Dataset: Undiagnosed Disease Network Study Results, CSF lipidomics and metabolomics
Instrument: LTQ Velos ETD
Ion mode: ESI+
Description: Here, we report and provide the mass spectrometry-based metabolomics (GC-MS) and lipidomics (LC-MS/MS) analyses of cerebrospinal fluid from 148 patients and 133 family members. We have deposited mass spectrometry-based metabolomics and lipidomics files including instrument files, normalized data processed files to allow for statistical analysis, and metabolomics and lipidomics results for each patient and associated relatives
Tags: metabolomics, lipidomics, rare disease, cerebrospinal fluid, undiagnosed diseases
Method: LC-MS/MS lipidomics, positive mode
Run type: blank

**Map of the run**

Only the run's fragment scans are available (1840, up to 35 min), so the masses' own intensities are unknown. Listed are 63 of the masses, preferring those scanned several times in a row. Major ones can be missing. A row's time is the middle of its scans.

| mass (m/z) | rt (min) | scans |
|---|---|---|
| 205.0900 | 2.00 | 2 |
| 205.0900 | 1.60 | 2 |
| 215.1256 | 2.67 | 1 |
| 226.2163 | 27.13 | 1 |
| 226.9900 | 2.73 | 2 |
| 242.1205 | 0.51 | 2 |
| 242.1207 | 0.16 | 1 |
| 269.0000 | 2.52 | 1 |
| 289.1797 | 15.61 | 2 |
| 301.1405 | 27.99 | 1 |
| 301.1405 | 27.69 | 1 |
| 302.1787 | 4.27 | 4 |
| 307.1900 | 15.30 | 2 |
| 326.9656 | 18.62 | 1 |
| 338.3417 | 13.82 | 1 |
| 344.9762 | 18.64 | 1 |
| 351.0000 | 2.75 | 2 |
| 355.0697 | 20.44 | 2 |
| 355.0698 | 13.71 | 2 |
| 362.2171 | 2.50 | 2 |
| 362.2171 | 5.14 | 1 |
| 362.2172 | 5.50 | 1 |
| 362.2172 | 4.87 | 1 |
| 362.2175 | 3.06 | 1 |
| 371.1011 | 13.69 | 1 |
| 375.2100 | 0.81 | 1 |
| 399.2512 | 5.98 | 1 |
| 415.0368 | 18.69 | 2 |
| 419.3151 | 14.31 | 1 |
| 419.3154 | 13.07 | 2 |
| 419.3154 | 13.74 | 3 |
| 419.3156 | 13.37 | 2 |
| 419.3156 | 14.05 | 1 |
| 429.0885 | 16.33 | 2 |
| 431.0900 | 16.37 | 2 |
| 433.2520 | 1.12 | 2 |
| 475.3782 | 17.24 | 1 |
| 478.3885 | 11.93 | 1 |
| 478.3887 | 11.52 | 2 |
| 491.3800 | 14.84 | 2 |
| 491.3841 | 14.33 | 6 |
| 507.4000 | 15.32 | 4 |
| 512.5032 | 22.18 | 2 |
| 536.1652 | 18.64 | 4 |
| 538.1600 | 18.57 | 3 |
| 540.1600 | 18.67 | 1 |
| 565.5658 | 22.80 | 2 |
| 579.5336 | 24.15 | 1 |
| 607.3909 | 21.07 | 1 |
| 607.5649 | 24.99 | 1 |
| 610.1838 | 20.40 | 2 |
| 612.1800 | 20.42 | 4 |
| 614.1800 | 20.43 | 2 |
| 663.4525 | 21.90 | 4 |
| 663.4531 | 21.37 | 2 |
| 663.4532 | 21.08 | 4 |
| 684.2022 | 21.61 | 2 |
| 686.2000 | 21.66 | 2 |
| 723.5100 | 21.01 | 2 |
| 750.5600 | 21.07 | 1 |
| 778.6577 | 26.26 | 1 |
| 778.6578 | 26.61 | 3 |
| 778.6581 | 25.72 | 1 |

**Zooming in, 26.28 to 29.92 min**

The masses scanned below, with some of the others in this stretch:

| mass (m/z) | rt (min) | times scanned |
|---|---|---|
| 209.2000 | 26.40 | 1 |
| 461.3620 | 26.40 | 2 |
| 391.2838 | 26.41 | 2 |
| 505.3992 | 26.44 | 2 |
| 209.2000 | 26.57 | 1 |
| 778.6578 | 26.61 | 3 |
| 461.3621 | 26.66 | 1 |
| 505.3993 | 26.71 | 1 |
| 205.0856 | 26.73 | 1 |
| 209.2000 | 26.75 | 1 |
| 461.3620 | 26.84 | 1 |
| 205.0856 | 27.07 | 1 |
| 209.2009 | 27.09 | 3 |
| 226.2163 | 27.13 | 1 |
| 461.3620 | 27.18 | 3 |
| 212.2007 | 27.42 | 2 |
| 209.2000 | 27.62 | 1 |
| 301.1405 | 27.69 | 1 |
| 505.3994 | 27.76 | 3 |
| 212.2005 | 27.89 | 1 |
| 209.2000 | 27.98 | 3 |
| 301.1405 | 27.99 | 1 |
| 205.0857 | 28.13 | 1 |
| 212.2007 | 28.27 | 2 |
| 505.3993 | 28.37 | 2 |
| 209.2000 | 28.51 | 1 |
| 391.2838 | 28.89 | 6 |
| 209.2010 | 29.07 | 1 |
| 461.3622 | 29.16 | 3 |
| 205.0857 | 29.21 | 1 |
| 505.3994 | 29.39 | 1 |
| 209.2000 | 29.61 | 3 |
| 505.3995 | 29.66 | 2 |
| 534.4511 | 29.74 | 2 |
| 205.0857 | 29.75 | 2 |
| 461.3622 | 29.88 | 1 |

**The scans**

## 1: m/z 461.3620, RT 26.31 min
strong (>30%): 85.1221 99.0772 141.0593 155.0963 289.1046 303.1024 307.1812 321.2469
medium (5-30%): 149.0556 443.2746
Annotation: Tentative composition C29H49O4+. Another ion of the same compound would help confirm this. Much of the strong signal is not assigned to this ion.

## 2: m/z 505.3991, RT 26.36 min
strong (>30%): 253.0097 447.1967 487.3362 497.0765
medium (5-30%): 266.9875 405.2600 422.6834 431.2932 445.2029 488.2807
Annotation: Tentative composition C30H53N2O4+. This scan alone may not settle the call. Much of the strong signal is not assigned to this ion.

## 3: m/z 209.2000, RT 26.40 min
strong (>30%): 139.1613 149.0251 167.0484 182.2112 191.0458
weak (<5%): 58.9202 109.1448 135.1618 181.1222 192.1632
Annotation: Composition C13H25N2+; not identified further. This scan alone may not settle the call. Much of the strong signal is not assigned to this ion.

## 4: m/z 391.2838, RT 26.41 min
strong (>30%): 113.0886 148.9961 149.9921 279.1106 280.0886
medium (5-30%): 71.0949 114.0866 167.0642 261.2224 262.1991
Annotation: Tentative composition C24H39O4+. This scan alone may not settle the call. Much of the strong signal is not assigned to this ion.

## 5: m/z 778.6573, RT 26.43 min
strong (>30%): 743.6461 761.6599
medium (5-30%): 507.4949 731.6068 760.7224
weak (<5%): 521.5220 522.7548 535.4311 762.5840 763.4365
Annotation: A weak lead: HexCer 41:2;O2, C47H89NO8, [M+H-H2O]+. This scan alone may not settle the call. (p = 0.60)

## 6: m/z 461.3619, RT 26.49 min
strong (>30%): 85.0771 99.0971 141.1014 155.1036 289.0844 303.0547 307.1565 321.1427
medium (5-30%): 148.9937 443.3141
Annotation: Tentative composition C29H49O4+. This scan alone may not settle the call. Much of the strong signal is not assigned to this ion.

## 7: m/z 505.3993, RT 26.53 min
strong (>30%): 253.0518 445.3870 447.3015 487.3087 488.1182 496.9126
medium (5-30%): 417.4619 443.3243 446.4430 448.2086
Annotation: Tentative composition C30H53N2O4+. This scan alone may not settle the call.

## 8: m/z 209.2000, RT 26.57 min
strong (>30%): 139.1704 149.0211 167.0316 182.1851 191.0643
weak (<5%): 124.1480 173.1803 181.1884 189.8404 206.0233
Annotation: Tentative composition C13H25N2+. This scan alone may not settle the call. Much of the strong signal is not assigned to this ion.

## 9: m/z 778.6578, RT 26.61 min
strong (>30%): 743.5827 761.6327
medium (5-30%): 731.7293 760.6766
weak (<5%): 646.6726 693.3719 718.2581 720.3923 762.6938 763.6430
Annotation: Tentative composition C47H88NO7+. This scan alone may not settle the call. Much of the strong signal is not assigned to this ion.

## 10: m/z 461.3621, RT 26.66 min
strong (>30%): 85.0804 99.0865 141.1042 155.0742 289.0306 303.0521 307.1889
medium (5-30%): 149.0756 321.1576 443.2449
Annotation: Tentative composition C29H49O4+. This scan alone may not settle the call. Much of the strong signal is not assigned to this ion.

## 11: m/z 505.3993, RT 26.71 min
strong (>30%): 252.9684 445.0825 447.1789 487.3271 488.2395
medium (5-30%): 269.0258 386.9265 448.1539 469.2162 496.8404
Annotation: Tentative composition C30H53N2O4+. This scan alone may not settle the call. Much of the strong signal is not assigned to this ion.

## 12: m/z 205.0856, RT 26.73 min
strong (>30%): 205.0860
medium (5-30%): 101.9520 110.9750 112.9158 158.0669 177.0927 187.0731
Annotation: Tentative composition C12H13O3+. This scan alone may not settle the call.

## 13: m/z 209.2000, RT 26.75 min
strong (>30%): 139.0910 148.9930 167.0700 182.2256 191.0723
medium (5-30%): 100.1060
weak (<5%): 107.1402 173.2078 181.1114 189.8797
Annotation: Tentative composition C13H25N2+. This scan alone may not settle the call. Much of the strong signal is not assigned to this ion.

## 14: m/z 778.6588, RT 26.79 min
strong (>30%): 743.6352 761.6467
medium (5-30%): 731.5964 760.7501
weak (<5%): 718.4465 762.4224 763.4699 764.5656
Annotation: Tentative composition C47H88NO7+. This scan alone may not settle the call.

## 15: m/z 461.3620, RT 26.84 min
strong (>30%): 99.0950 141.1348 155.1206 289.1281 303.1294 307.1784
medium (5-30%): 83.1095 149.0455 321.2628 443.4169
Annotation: Tentative composition C29H49O4+. This scan alone may not settle the call. Much of the strong signal is not assigned to this ion.

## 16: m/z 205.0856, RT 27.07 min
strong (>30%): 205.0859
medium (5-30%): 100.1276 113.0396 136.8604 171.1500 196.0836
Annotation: Tentative composition C12H13O3+. This scan alone may not settle the call.

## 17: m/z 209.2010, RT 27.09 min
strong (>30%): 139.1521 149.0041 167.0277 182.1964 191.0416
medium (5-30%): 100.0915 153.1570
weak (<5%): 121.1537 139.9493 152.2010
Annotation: Composition C13H25N2+; not identified further. This scan alone may not settle the call. Much of the strong signal is not assigned to this ion.

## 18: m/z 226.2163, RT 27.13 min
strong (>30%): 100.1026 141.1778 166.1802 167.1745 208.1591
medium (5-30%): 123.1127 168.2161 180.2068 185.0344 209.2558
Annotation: Tentative composition C14H28NO+. This scan alone may not settle the call. Much of the strong signal is not assigned to this ion.

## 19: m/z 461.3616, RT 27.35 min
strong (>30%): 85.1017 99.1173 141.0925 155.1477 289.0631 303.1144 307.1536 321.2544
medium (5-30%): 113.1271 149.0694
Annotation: Fragments with one fitting formula: 141.0925 C8H13O2+, 99.1173 C7H15+, 85.1017 C6H13+.

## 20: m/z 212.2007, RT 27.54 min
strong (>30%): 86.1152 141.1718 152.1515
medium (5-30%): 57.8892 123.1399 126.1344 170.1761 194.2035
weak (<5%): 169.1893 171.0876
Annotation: Tentative composition C13H26NO+. Much of the strong signal is not assigned to this ion.

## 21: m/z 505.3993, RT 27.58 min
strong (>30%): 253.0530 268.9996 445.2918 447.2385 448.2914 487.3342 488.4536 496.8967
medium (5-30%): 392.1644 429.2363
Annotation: Tentative composition C30H53N2O4+. This scan alone may not settle the call.

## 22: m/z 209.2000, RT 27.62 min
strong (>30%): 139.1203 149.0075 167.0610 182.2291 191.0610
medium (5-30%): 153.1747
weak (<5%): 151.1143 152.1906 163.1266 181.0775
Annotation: Composition C13H25N2+; not identified further. This scan alone may not settle the call. Much of the strong signal is not assigned to this ion.

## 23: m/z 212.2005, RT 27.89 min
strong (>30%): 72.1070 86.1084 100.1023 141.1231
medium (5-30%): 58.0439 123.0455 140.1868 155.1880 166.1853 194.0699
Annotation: Tentative composition C13H26NO+. This scan alone may not settle the call. Much of the strong signal is not assigned to this ion.

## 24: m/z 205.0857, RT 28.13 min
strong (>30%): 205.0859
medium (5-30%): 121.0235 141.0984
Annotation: Composition C12H13O3+; not identified further. This scan alone may not settle the call.

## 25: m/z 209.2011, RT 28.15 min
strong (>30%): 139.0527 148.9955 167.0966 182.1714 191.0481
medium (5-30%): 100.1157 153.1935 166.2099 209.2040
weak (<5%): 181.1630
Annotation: Composition C13H25N2+; not identified further. This scan alone may not settle the call. Much of the strong signal is not assigned to this ion.

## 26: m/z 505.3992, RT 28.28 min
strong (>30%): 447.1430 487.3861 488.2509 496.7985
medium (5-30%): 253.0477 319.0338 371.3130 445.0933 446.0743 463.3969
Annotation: Tentative composition C30H53N2O4+.

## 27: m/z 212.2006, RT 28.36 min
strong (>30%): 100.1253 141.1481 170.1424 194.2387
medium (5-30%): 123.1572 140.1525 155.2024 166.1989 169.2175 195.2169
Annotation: Tentative composition C13H26NO+. Much of the strong signal is not assigned to this ion.

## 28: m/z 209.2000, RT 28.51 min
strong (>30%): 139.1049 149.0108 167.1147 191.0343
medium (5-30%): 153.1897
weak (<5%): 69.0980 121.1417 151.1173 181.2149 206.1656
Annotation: Tentative composition C13H25N2+. This scan alone may not settle the call. Much of the strong signal is not assigned to this ion.

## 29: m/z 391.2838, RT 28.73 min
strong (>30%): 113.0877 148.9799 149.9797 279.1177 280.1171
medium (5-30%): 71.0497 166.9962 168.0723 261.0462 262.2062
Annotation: Tentative composition C24H39O4+. This scan alone may not settle the call. Much of the strong signal is not assigned to this ion.

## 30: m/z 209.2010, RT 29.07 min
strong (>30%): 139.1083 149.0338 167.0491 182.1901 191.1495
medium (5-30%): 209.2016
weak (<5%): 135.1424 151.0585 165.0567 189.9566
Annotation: Composition C13H25N2+; not identified further. This scan alone may not settle the call. Much of the strong signal is not assigned to this ion.

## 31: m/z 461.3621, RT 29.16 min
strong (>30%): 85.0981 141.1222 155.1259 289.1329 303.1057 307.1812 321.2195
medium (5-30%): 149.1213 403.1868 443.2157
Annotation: Tentative composition C29H49O4+. Another ion of the same compound would help confirm this. Much of the strong signal is not assigned to this ion.

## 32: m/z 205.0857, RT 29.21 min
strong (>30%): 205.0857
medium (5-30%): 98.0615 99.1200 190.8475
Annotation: Tentative composition C12H13O3+. This scan alone may not settle the call.

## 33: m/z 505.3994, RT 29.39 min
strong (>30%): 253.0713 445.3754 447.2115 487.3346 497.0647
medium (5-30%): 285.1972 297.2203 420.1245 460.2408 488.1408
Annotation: Tentative composition C30H53N2O4+. This scan alone may not settle the call. Much of the strong signal is not assigned to this ion.

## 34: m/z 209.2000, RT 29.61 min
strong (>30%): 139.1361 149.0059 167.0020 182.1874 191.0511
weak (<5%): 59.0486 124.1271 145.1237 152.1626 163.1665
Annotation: Tentative composition C13H25N2+. This scan alone may not settle the call. Much of the strong signal is not assigned to this ion.

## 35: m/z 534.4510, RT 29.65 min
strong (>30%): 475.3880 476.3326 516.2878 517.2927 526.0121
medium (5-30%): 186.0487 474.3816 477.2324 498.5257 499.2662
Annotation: Tentative composition C33H60NO4+. This scan alone may not settle the call.

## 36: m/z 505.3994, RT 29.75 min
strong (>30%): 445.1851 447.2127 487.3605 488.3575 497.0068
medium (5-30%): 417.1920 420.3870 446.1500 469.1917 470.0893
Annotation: Tentative composition C30H53N2O4+. This scan alone may not settle the call.

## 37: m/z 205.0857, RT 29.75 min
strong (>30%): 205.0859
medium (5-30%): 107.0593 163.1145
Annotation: Tentative composition C12H13O3+. This scan alone may not settle the call.

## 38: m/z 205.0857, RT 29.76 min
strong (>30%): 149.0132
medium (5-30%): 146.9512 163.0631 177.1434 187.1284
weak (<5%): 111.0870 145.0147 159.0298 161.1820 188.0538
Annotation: Composition C12H13O3+; not identified further. This scan alone may not settle the call. Much of the strong signal is not assigned to this ion.

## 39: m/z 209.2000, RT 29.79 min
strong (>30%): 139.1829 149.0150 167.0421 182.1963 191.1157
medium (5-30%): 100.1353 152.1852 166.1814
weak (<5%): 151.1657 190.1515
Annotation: Tentative composition C13H25N2+. This scan alone may not settle the call. Much of the strong signal is not assigned to this ion.

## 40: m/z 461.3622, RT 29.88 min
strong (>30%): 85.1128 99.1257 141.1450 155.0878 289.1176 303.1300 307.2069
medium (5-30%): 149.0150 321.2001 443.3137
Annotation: Tentative composition C29H49O4+. Another ion of the same compound would help confirm this. Much of the strong signal is not assigned to this ion.

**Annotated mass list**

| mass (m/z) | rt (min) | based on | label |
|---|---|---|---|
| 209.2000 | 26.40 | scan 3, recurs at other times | probably C13H25N2+ (the spectrum may be mixed) (perhaps background, or a peak's tail) |
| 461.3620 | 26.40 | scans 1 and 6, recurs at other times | tentatively C29H49O4+ (the spectrum may be mixed) (perhaps background, or a peak's tail) |
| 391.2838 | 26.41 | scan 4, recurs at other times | tentatively C24H39O4+ (the spectrum may be mixed) (perhaps background, or a peak's tail) |
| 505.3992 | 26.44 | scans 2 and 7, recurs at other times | tentatively C30H53N2O4+ (the spectrum may be mixed) (perhaps background, or a peak's tail) |
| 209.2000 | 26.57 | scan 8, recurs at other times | tentatively C13H25N2+ (the spectrum may be mixed) (perhaps background, or a peak's tail) |
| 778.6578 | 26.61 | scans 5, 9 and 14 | tentatively HexCer 41:2;O2, C47H89NO8 [M+H-H2O]+ |
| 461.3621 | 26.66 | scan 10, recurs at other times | tentatively C29H49O4+ (the spectrum may be mixed) (perhaps background, or a peak's tail) |
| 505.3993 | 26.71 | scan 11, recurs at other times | tentatively C30H53N2O4+ (the spectrum may be mixed) (perhaps background, or a peak's tail) |
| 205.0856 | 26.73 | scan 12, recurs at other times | tentatively C12H13O3+ (perhaps background, or a peak's tail) |
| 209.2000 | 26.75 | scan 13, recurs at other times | tentatively C13H25N2+ (the spectrum may be mixed) (perhaps background, or a peak's tail) |
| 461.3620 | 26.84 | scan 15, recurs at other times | tentatively C29H49O4+ (the spectrum may be mixed) (perhaps background, or a peak's tail) |
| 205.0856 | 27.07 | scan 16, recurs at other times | tentatively C12H13O3+ (perhaps background, or a peak's tail) |
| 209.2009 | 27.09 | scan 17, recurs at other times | probably C13H25N2+ (the spectrum may be mixed) (perhaps background, or a peak's tail) |
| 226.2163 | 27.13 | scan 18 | tentatively C14H28NO+ (the spectrum may be mixed) |
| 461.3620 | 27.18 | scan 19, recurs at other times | unknown (perhaps background, or a peak's tail) |
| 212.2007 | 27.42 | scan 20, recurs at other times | tentatively C13H26NO+ (the spectrum may be mixed) (perhaps background, or a peak's tail) |
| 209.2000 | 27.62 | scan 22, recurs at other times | probably C13H25N2+ (the spectrum may be mixed) (perhaps background, or a peak's tail) |
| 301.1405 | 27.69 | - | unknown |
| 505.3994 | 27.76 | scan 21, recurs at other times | tentatively C30H53N2O4+ (perhaps background, or a peak's tail) |
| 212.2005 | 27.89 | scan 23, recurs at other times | tentatively C13H26NO+ (the spectrum may be mixed) (perhaps background, or a peak's tail) |
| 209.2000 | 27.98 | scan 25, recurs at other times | probably C13H25N2+ (the spectrum may be mixed) (perhaps background, or a peak's tail) |
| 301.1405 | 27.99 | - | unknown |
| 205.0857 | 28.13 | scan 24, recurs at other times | probably C12H13O3+ (perhaps background, or a peak's tail) |
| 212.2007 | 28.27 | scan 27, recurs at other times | tentatively C13H26NO+ (the spectrum may be mixed) (perhaps background, or a peak's tail) |
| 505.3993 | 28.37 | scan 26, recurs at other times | tentatively C30H53N2O4+ (perhaps background, or a peak's tail) |
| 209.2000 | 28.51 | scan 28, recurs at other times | tentatively C13H25N2+ (the spectrum may be mixed) (perhaps background, or a peak's tail) |
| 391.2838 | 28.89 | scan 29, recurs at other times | tentatively C24H39O4+ (the spectrum may be mixed) (perhaps background, or a peak's tail) |
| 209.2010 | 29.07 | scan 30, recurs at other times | probably C13H25N2+ (the spectrum may be mixed) (perhaps background, or a peak's tail) |
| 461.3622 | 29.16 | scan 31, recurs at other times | tentatively C29H49O4+ (the spectrum may be mixed) (perhaps background, or a peak's tail) |
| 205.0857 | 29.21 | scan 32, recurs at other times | tentatively C12H13O3+ (perhaps background, or a peak's tail) |
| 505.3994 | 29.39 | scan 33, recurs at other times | tentatively C30H53N2O4+ (the spectrum may be mixed) (perhaps background, or a peak's tail) |
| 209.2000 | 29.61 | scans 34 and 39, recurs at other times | tentatively C13H25N2+ (the spectrum may be mixed) (perhaps background, or a peak's tail) |
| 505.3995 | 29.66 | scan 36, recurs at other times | tentatively C30H53N2O4+ (perhaps background, or a peak's tail) |
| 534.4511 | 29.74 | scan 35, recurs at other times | tentatively C33H60NO4+ (perhaps background, or a peak's tail) |
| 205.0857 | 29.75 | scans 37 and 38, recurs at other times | tentatively C12H13O3+ (perhaps background, or a peak's tail) |
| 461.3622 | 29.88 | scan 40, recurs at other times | tentatively C29H49O4+ (the spectrum may be mixed) (perhaps background, or a peak's tail) |